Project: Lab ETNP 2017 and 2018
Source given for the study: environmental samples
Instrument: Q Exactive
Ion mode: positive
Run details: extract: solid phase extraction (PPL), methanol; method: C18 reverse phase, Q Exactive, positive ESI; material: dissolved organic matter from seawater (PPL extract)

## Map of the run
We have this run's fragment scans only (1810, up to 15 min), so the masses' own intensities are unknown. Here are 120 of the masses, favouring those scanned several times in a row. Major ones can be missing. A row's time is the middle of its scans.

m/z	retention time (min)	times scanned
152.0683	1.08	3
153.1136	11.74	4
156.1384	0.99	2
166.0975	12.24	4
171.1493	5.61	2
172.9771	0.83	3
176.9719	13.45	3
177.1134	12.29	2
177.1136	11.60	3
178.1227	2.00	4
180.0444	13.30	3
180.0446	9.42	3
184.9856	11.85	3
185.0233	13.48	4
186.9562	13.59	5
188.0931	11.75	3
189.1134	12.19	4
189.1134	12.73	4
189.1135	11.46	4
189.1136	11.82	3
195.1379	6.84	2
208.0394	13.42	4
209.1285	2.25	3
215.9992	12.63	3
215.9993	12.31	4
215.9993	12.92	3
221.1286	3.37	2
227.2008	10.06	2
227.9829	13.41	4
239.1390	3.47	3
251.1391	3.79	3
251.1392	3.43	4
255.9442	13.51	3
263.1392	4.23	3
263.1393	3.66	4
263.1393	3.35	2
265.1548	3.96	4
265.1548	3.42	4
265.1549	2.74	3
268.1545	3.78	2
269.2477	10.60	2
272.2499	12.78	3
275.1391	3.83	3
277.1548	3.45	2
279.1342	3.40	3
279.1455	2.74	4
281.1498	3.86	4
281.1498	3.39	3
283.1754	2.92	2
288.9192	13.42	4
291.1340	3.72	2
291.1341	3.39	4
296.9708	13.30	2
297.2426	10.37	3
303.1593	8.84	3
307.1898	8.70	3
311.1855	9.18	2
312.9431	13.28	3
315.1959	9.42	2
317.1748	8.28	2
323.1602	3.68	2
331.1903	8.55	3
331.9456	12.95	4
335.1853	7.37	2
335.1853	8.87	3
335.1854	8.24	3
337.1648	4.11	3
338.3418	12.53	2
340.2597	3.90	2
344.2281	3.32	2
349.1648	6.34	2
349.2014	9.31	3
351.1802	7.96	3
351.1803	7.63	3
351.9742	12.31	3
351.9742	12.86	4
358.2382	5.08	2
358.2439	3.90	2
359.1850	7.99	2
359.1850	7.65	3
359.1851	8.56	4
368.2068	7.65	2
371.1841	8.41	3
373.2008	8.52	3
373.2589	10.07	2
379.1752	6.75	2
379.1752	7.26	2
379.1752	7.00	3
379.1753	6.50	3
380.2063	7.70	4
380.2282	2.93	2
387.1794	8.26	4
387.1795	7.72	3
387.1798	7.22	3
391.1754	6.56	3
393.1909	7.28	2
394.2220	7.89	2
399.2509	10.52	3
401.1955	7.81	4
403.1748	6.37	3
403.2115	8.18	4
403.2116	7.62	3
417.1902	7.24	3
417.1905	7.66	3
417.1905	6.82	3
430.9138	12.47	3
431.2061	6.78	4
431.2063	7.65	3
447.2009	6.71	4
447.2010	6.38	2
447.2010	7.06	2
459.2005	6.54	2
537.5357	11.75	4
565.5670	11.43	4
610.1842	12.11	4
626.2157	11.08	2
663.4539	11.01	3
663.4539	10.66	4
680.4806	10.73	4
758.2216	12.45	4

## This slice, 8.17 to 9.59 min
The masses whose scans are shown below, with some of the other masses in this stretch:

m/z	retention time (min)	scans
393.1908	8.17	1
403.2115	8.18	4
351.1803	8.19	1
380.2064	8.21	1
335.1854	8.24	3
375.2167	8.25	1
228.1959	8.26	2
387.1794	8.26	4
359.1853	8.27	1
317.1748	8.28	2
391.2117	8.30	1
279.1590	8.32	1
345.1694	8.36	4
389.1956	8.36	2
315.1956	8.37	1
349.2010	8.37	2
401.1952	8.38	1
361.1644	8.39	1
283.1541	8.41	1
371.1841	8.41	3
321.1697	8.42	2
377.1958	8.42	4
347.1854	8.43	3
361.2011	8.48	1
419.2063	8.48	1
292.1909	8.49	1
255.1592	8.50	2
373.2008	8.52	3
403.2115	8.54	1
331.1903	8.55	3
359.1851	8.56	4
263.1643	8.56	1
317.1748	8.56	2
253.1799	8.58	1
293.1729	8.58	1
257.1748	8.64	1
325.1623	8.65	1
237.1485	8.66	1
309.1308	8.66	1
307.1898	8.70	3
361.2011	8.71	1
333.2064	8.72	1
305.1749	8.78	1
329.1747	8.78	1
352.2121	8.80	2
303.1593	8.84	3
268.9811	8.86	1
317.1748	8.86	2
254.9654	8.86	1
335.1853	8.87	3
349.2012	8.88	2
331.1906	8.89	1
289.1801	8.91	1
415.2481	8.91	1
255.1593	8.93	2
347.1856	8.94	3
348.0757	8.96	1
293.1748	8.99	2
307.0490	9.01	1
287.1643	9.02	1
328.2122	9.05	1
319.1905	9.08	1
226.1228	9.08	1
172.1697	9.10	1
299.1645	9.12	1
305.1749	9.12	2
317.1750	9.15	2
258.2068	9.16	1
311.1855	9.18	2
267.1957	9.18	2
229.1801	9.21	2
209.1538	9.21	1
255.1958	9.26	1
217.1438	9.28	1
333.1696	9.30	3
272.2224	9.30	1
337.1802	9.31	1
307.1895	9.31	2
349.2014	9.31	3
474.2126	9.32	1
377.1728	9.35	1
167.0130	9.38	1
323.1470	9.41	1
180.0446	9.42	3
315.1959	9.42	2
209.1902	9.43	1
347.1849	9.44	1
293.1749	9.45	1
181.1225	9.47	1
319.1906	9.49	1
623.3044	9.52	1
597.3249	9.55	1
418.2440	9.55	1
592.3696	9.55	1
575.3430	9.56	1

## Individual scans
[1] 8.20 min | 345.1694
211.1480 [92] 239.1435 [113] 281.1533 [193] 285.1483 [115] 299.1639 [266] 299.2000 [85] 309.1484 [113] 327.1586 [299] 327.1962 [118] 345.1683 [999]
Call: Ion formula C20H25O5+; adduct and structure open.
Peak assignments:
  211.1480: C16H19+
  239.1435: C17H19O+
  281.1533: C19H21O2+
  285.1483: C18H21O3+
  299.1639: C19H23O3+
  309.1484: C20H21O3+
  327.1586: C20H23O4+
  345.1683: C20H25O5+ precursor

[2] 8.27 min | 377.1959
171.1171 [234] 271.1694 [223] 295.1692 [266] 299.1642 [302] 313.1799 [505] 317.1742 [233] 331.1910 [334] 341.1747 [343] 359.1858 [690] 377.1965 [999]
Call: Likely formula C21H28O6 ([M+H]+, ion C21H29O6+). Class: Prenol lipids.
Peak assignments:
  171.1171: C13H15+
  271.1694: C18H23O2+
  295.1692: C20H23O2+
  299.1642: C19H23O3+
  313.1799: C20H25O3+
  317.1742: C19H25O4+
  331.1910: C20H27O4+
  341.1747: C21H25O4+
  359.1858: C21H27O5+
  377.1965: C21H29O6+ precursor

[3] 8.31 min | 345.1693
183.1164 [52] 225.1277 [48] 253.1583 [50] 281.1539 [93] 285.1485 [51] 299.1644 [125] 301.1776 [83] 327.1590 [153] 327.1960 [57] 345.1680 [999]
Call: Ion formula C20H25O5+; adduct and structure open.
Peak assignments:
  183.1164: C14H15+
  225.1277: C16H17O+
  253.1583: C18H21O+
  281.1539: C19H21O2+
  285.1485: C18H21O3+
  299.1644: C19H23O3+
  327.1590: C20H23O4+
  345.1680: C20H25O5+ precursor

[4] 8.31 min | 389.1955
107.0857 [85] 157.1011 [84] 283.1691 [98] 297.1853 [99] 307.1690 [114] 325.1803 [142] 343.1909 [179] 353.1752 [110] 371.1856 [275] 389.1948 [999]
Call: Ion formula C22H29O6+; adduct and structure open.
Peak assignments:
  107.0857: C8H11+
  157.1011: C12H13+
  283.1691: C19H23O2+
  297.1853: C20H25O2+
  307.1690: C21H23O2+
  325.1803: C21H25O3+
  343.1909: C21H27O4+
  353.1752: C22H25O4+
  371.1856: C22H27O5+
  389.1948: C22H29O6+ precursor

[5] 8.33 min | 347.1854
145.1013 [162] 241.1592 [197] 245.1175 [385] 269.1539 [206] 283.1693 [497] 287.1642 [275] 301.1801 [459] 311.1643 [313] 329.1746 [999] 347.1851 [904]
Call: Ion formula C20H27O5+; adduct and structure open.
Peak assignments:
  145.1013: C11H13+
  241.1592: C17H21O+
  245.1175: C15H17O3+
  269.1539: C18H21O2+
  283.1693: C19H23O2+
  287.1642: C18H23O3+
  301.1801: C19H25O3+
  311.1643: C20H23O3+
  329.1746: C20H25O4+
  347.1851: C20H27O5+ precursor

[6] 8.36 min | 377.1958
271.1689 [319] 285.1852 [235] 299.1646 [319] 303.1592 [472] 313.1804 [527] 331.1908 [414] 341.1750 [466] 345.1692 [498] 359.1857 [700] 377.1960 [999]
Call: Ion formula C21H29O6+; adduct and structure open.
Peak assignments:
  271.1689: C18H23O2+
  285.1852: C19H25O2+
  299.1646: C19H23O3+
  303.1592: C18H23O4+
  313.1804: C20H25O3+
  331.1908: C20H27O4+
  341.1750: C21H25O4+
  345.1692: C20H25O5+
  359.1857: C21H27O5+
  377.1960: C21H29O6+ precursor

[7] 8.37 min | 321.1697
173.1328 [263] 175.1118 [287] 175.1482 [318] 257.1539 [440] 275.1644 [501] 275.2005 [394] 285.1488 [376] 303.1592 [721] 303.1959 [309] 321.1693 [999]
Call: Likely formula C18H24O5 ([M+H]+, ion C18H25O5+).
Peak assignments:
  173.1328: C13H17+
  175.1118: C12H15O+
  175.1482: C13H19+
  257.1539: C17H21O2+
  275.1644: C17H23O3+
  285.1488: C18H21O3+
  303.1592: C18H23O4+
  321.1693: C18H25O5+ precursor

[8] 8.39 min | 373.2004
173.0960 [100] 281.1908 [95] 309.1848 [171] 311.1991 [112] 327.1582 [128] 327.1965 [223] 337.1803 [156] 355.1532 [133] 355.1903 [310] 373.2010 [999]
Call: Ion formula C22H29O5+; adduct and structure open.
Peak assignments:
  173.0960: C12H13O+
  281.1908: C20H25O+
  309.1848: C21H25O2+
  327.1582: C20H23O4+
  327.1965: C21H27O3+
  337.1803: C22H25O3+
  355.1903: C22H27O4+
  373.2010: C22H29O5+ precursor

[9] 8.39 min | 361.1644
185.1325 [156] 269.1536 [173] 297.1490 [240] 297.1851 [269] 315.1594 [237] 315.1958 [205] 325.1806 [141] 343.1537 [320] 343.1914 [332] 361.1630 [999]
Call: Likely formula C20H24O6 ([M+H]+, ion C20H25O6+).
Peak assignments:
  185.1325: C14H17+
  269.1536: C18H21O2+
  297.1490: C19H21O3+
  315.1594: C19H23O4+
  343.1537: C20H23O5+
  361.1630: C20H25O6+ precursor

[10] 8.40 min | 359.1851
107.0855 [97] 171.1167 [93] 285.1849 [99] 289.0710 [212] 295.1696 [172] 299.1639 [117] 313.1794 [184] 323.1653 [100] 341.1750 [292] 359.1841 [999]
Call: Ion formula C21H27O5+; adduct and structure open.
Peak assignments:
  107.0855: C8H11+
  171.1167: C13H15+
  285.1849: C19H25O2+
  295.1696: C20H23O2+
  299.1639: C19H23O3+
  313.1794: C20H25O3+
  323.1653: C21H23O3+
  341.1750: C21H25O4+
  359.1841: C21H27O5+ precursor

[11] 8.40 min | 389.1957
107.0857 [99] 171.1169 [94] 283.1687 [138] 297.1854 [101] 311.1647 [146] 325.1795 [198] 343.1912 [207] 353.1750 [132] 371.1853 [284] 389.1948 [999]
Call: Ion formula C22H29O6+; adduct and structure open.
Peak assignments:
  107.0857: C8H11+
  171.1169: C13H15+
  283.1687: C19H23O2+
  297.1854: C20H25O2+
  311.1647: C20H23O3+
  325.1795: C21H25O3+
  343.1912: C21H27O4+
  353.1750: C22H25O4+
  371.1853: C22H27O5+
  389.1948: C22H29O6+ precursor

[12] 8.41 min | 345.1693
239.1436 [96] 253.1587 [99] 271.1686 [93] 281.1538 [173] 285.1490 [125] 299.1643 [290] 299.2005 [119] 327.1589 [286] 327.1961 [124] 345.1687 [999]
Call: Ion formula C20H25O5+; adduct and structure open.
Peak assignments:
  239.1436: C17H19O+
  253.1587: C18H21O+
  271.1686: C18H23O2+
  281.1538: C19H21O2+
  285.1490: C18H21O3+
  299.1643: C19H23O3+
  327.1589: C20H23O4+
  345.1687: C20H25O5+ precursor

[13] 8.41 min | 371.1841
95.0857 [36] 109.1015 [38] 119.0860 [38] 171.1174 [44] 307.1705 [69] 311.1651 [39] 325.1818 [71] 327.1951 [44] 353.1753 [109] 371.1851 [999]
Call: Likely formula C20H28O5 ([M+Na]+, ion C20H28NaO5+). Another ion of the same compound would help confirm this.
Peak assignments:
  95.0857: C7H11+
  109.1015: C8H13+
  119.0860: C9H11+
  171.1174: C13H15+
  311.1651: C20H23O3+
  371.1851: C20H28NaO5+ precursor

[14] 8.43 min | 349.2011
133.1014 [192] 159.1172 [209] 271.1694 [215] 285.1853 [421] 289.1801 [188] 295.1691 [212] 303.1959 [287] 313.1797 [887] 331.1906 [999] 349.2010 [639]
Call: Elutes with scan 13, and together they fit one molecule, C20H28O5, as [M+Na]+ there and [M+H]+ here. The ion is then C20H29O5+.
Peak assignments:
  133.1014: C10H13+
  159.1172: C12H15+
  271.1694: C18H23O2+
  285.1853: C19H25O2+
  295.1691: C20H23O2+
  303.1959: C19H27O3+
  313.1797: C20H25O3+
  331.1906: C20H27O4+
  349.2010: C20H29O5+ precursor

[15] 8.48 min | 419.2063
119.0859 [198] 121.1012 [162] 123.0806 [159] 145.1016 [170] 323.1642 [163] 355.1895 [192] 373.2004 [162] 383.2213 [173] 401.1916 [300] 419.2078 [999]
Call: Best ion formula, uncertain: C23H31O7+.
Peak assignments:
  119.0859: C9H11+
  121.1012: C9H13+
  123.0806: C8H11O+
  145.1016: C11H13+
  323.1642: C21H23O3+
  355.1895: C22H27O4+
  373.2004: C22H29O5+
  419.2078: C23H31O7+ precursor

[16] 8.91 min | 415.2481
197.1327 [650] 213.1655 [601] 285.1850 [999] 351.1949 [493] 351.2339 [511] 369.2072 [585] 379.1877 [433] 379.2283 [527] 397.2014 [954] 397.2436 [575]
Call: Ion formula C25H35O5+; adduct and structure open.
Peak assignments:
  197.1327: C15H17+
  285.1850: C19H25O2+
  351.1949: C23H27O3+
  369.2072: C23H29O4+
  379.2283: C25H31O3+

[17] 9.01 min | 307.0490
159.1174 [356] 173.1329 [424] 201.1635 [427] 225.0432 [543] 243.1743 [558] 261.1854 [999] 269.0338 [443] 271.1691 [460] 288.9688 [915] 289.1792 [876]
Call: Likely metal adduct ion. This scan alone may not settle the call.

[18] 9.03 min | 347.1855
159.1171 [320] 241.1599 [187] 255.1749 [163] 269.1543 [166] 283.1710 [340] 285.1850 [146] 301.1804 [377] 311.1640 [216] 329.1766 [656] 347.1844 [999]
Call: Ion formula C20H27O5+; adduct and structure open.
Peak assignments:
  159.1171: C12H15+
  241.1599: C17H21O+
  255.1749: C18H23O+
  269.1543: C18H21O2+
  285.1850: C19H25O2+
  301.1804: C19H25O3+
  311.1640: C20H23O3+
  347.1844: C20H27O5+ precursor

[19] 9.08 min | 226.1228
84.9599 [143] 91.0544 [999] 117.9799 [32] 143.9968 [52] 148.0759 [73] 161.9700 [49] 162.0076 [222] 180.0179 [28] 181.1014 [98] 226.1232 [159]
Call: Best ion formula, uncertain: C15H16NO+.
Peak assignments:
  91.0544: C7H7+
  148.0759: C9H10NO+
  181.1014: C14H13+
  226.1232: C15H16NO+ precursor

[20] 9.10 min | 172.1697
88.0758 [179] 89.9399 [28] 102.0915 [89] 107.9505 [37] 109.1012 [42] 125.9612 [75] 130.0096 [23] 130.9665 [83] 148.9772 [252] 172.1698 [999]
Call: Likely formula C10H21NO ([M+H]+, ion C10H22NO+).

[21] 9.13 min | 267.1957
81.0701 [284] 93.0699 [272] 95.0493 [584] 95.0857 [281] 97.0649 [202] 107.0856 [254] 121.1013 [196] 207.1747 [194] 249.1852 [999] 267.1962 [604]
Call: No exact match. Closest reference: 8-[3-oxo-2-[(E)-pent-2-enyl]cyclopenten-1-yl]octanoic acid, CCC=CCC1=C(CCCCCCCC(=O)O)CCC1=O ([M+H]+ 293.2111), shifted by -26.0157 (-C2H2). Ion C16H27O3+, neutral C16H26O3. The formula is firmer than the structure.
Peak assignments:
  81.0701: C6H9+
  93.0699: C7H9+
  95.0493: C6H7O+
  95.0857: C7H11+
  97.0649: C6H9O+
  107.0856: C8H11+
  121.1013: C9H13+
  249.1852: C16H25O2+
  267.1962: C16H27O3+ precursor

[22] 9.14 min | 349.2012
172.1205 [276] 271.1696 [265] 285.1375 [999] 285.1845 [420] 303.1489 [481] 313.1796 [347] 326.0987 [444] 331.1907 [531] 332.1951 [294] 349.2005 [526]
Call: Likely formula C20H28O5 ([M+H]+, ion C20H29O5+).
Peak assignments:
  271.1696: C18H23O2+
  285.1845: C19H25O2+
  313.1796: C20H25O3+
  331.1907: C20H27O4+
  349.2005: C20H29O5+ precursor

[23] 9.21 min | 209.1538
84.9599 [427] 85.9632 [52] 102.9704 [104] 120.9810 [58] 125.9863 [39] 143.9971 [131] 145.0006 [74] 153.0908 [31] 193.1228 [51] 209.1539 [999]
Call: Ion formula C13H21O2+; adduct and structure open. This scan alone may not settle the call.

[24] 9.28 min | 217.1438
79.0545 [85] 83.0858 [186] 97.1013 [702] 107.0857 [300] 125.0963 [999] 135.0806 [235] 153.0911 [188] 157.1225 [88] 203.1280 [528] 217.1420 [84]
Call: Likely Dimethyl azelate, COC(=O)CCCCCCCC(=O)OC (C11H20O4, [M+H]+). Class: Fatty Acyls.
Peak assignments:
  79.0545: C6H7+
  83.0858: C6H11+
  97.1013: C7H13+
  107.0857: C8H11+
  125.0963: C8H13O+
  135.0806: C9H11O+
  153.0911: C9H13O2+
  157.1225: C9H17O2+ (piece *CCCCCCCC(=O)OC)
  203.1280: C10H19O4+
  217.1420: C11H21O4+ precursor
Candidates for C11H20O4 [M+H]+, with the chance of each:
  Dimethyl azelate, COC(=O)CCCCCCCC(=O)OC: 71%
  10-Methoxy-10-oxodecanoic acid, COC(=O)CCCCCCCCC(=O)O: 4%
  other: 25%

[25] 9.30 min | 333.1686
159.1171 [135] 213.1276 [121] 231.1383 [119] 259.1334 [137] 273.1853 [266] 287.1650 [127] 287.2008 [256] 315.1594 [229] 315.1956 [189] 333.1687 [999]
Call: Ion formula C19H25O5+; adduct and structure open. This scan alone may not settle the call.
Peak assignments:
  159.1171: C12H15+
  213.1276: C15H17O+
  231.1383: C15H19O2+
  259.1334: C16H19O3+
  287.1650: C18H23O3+
  315.1594: C19H23O4+
  333.1687: C19H25O5+ precursor

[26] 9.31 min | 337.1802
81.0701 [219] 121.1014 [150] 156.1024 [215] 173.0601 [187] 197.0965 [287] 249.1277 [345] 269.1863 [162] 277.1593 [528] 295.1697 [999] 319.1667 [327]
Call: Best ion formula, uncertain: C22H25O3+.
Peak assignments:
  81.0701: C6H9+
  121.1014: C9H13+
  173.0601: C11H9O2+
  197.0965: C14H13O+
  249.1277: C18H17O+
  277.1593: C20H21O+
  295.1697: C20H23O2+

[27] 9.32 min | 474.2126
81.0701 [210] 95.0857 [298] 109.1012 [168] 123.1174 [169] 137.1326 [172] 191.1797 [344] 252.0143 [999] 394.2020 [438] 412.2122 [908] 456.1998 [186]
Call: Ion formula C25H32NO8+; adduct and structure open. Class: Naphthopyrans.
Peak assignments:
  81.0701: C6H9+
  95.0857: C7H11+
  109.1012: C8H13+
  123.1174: C9H15+
  137.1326: C10H17+
  191.1797: C14H23+
  252.0143: C10H6NO7+
  394.2020: C24H28NO4+
  412.2122: C24H30NO5+

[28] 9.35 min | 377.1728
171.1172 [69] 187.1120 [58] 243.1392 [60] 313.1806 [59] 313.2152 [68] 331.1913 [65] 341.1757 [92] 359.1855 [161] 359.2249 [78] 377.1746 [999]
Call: By mass alone: 171.1172 C13H15+.

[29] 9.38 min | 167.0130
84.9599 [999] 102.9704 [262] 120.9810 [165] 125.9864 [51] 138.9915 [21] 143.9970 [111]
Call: Likely inorganic or metal-containing ion.

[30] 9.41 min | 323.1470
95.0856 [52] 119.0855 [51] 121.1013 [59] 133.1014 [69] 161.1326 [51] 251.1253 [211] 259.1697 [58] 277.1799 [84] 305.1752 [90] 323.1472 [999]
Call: Best ion formula, uncertain: C15H24NaO6+.
Peak assignments:
  95.0856: C7H11+
  119.0855: C9H11+
  121.1013: C9H13+
  133.1014: C10H13+
  161.1326: C12H17+
  251.1253: C12H20NaO4+
  323.1472: C15H24NaO6+ precursor

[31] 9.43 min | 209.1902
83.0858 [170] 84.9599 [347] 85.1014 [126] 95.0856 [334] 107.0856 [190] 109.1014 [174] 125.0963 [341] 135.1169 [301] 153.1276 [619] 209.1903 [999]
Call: Ion formula C14H25O+; adduct and structure open.
Peak assignments:
  83.0858: C6H11+
  85.1014: C6H13+
  95.0856: C7H11+
  107.0856: C8H11+
  109.1014: C8H13+
  125.0963: C8H13O+
  135.1169: C10H15+
  153.1276: C10H17O+
  209.1903: C14H25O+ precursor

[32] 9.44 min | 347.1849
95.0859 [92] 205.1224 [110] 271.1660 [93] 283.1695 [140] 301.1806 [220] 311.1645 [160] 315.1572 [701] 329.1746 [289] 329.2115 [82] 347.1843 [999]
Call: Best ion formula, uncertain: C20H27O5+.
Peak assignments:
  95.0859: C7H11+
  205.1224: C13H17O2+
  283.1695: C19H23O2+
  301.1806: C19H25O3+
  311.1645: C20H23O3+
  329.1746: C20H25O4+
  347.1843: C20H27O5+ precursor

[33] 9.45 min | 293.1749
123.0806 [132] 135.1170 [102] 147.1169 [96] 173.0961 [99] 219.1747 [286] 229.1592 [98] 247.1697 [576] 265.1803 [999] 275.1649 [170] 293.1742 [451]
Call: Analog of Terrecyclic Acid (C=C1C(=O)CC2C3CCC(C(=O)O)C12CC3(C)C); mass difference +44.0262, +C2H4O. So [M+H]+ of C17H24O4. The formula is firmer than the structure.
Peak assignments:
  123.0806: C8H11O+
  135.1170: C10H15+
  147.1169: C11H15+
  173.0961: C12H13O+
  219.1747: C15H23O+
  229.1592: C16H21O+
  247.1697: C16H23O2+
  265.1803: C16H25O3+
  275.1649: C17H23O3+
  293.1742: C17H25O4+ precursor

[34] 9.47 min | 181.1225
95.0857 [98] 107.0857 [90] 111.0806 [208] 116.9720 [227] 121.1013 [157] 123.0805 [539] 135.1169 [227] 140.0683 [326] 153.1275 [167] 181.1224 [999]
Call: Likely formula C11H16O2 ([M+H]+, ion C11H17O2+).
Peak assignments:
  95.0857: C7H11+
  107.0857: C8H11+
  111.0806: C7H11O+
  121.1013: C9H13+
  123.0805: C8H11O+
  135.1169: C10H15+
  153.1275: C10H17O+
  181.1224: C11H17O2+ precursor

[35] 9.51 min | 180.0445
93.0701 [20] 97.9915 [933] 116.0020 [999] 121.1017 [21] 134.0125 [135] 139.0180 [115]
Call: Probably not a sample metabolite as such: calcium adduct ion, CaC6H10N3O+.

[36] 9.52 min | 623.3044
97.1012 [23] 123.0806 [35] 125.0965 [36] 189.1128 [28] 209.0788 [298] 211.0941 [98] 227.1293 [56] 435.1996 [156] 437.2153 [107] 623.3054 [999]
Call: Best ion formula, uncertain: C30H48NaO12+.
Peak assignments:
  97.1012: C7H13+
  123.0806: C8H11O+
  125.0965: C8H13O+
  189.1128: C9H17O4+
  209.0788: C9H14NaO4+
  211.0941: C9H16NaO4+
  435.1996: C21H32NaO8+
  437.2153: C21H34NaO8+
  623.3054: C30H48NaO12+ precursor

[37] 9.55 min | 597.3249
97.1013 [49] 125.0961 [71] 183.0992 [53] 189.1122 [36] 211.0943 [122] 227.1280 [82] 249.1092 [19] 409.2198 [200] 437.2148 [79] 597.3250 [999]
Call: Best ion formula, uncertain: C29H50NaO11+.
Peak assignments:
  97.1013: C7H13+
  125.0961: C8H13O+
  183.0992: C8H16NaO3+
  189.1122: C9H17O4+
  211.0943: C9H16NaO4+
  227.1280: C12H19O4+
  249.1092: C12H18NaO4+
  409.2198: C20H34NaO7+
  437.2148: C21H34NaO8+
  597.3250: C29H50NaO11+ precursor

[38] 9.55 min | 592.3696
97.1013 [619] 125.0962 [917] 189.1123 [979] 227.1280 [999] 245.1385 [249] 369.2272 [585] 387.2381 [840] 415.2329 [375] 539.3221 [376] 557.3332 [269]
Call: Likely formula C29H50O11 ([M+NH4]+, ion C29H54NO11+).
Peak assignments:
  97.1013: C7H13+
  125.0962: C8H13O+
  189.1123: C9H17O4+
  227.1280: C12H19O4+
  245.1385: C12H21O5+
  369.2272: C20H33O6+
  387.2381: C20H35O7+
  415.2329: C21H35O8+
  539.3221: C29H47O9+
  557.3332: C29H49O10+

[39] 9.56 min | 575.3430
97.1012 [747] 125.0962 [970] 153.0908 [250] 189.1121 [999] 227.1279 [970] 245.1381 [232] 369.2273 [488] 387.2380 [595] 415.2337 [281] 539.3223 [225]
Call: Comes out with scan 38, and the two masses fit one molecule, C29H50O11, as [M+NH4]+ there and [M+H]+ here. That would make the ion C29H51O11+.
Peak assignments:
  97.1012: C7H13+
  125.0962: C8H13O+
  153.0908: C9H13O2+
  189.1121: C9H17O4+
  227.1279: C12H19O4+
  245.1381: C12H21O5+
  369.2273: C20H33O6+
  387.2380: C20H35O7+
  415.2337: C21H35O8+
  539.3223: C29H47O9+

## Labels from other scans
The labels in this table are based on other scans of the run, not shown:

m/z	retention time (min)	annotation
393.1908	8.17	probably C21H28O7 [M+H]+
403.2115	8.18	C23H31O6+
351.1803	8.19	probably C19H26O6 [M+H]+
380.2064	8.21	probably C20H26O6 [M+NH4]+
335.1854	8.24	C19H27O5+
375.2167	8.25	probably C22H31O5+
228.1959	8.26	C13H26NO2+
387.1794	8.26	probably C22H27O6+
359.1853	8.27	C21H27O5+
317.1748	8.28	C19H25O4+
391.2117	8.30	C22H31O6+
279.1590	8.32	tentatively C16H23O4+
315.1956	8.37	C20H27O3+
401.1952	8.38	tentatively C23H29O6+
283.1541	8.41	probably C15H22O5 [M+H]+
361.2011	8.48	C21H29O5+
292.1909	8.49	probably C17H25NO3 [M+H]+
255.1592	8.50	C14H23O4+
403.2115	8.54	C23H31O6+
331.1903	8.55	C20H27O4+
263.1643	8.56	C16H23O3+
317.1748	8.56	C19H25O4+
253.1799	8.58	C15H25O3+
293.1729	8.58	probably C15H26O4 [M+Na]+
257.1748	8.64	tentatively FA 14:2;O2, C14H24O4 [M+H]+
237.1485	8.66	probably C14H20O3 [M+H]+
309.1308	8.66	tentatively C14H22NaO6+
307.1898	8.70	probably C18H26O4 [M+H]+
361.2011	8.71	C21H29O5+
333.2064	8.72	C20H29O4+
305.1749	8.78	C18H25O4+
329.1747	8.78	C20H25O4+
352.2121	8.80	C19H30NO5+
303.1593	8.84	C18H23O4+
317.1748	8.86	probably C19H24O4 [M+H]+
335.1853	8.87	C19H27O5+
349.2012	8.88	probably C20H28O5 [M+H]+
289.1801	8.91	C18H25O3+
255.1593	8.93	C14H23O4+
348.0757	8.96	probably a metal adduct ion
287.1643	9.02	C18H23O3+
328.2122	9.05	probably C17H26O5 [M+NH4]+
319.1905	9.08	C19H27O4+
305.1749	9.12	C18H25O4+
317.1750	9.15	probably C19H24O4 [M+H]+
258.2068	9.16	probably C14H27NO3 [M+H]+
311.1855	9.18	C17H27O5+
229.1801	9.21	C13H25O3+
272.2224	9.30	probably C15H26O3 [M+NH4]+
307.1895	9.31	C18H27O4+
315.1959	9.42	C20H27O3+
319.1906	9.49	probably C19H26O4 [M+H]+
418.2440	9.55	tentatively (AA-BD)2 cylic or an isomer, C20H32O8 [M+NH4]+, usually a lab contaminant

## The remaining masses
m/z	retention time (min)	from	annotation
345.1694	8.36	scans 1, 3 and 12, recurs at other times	C20H25O5+ (perhaps background, or a peak's tail)
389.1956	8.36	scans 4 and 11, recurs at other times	C22H29O6+ (perhaps background, or a peak's tail)
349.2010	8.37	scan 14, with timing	probably [M+H]+ of the molecule that gives 371.1841 (C20H28O5)
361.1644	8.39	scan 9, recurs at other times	probably C20H24O6 [M+H]+ (perhaps background, or a peak's tail)
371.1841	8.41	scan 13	probably C20H28O5 [M+Na]+
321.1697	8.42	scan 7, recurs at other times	probably C18H24O5 [M+H]+ (perhaps background, or a peak's tail)
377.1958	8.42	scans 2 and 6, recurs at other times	probably C21H28O6 [M+H]+ (perhaps background, or a peak's tail)
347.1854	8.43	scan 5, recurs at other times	C20H27O5+ (perhaps background, or a peak's tail)
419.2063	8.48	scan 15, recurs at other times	tentatively C23H31O7+ (perhaps background, or a peak's tail)
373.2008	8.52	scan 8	C22H29O5+
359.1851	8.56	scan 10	C21H27O5+
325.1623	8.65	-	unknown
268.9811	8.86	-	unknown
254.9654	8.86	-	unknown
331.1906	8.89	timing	probably [M+H-H2O]+ of the molecule that gives 349.2012 (C20H28O5)
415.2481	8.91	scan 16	C25H35O5+
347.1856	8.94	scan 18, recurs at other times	C20H27O5+ (perhaps background, or a peak's tail)
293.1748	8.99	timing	probably [M+H-H2O]+ of the molecule that gives 328.2122 (C17H26O5)
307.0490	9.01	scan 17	probably a metal adduct ion
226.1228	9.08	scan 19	tentatively C15H16NO+
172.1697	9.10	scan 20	probably C10H21NO [M+H]+
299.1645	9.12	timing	probably [M+H-H2O]+ of the molecule that gives 317.1750 (C19H24O4)
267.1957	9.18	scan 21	probably C16H26O3 [M+H]+
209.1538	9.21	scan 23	probably C13H21O2+
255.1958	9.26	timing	probably [M+H]+ of the molecule that gives 272.2224 (C15H26O3)
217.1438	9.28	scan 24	likely Dimethyl azelate, C11H20O4 [M+H]+
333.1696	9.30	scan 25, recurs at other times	probably C19H25O5+ (perhaps background, or a peak's tail)
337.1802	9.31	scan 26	tentatively C22H25O3+
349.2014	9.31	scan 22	probably C20H28O5 [M+H]+
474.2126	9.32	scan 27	C25H32NO8+
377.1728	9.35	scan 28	unknown
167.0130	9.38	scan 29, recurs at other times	probably an inorganic or metal-containing ion (perhaps background, or a peak's tail)
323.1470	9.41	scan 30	tentatively C15H24NaO6+
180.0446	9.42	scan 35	probably a calcium adduct ion
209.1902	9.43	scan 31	C14H25O+
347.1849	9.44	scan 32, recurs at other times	tentatively C20H27O5+ (perhaps background, or a peak's tail)
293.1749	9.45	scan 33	probably C17H24O4 [M+H]+
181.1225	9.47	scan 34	probably C11H16O2 [M+H]+
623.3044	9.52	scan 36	tentatively C30H48NaO12+
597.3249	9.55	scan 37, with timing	probably [M+Na]+ of the molecule that gives 592.3696 (C29H50O11)
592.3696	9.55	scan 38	probably C29H50O11 [M+NH4]+
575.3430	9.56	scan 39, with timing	probably [M+H]+ of the molecule that gives 592.3696 (C29H50O11)

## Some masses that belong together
- At 8.41 min, 2 masses probably come from one molecule, C20H28O5: 371.1841 [M+Na]+ and 349.2010 [M+H]+.
- At 8.88 min, 2 masses probably come from one molecule, C20H28O5: 349.2012 [M+H]+ and 331.1906 [M+H-H2O]+.
- At 9.05 min, 2 masses probably come from one molecule, C17H26O5: 328.2122 [M+NH4]+ and 293.1748 [M+H-H2O]+.
- At 9.15 min, 2 masses probably come from one molecule, C19H24O4: 317.1750 [M+H]+ and 299.1645 [M+H-H2O]+.
- At 9.30 min, 2 masses probably come from one molecule, C15H26O3: 272.2224 [M+NH4]+ and 255.1958 [M+H]+.
- At 9.55 min, 3 masses probably come from one molecule, C29H50O11: 592.3696 [M+NH4]+, 575.3430 [M+H]+ and 597.3249 [M+Na]+.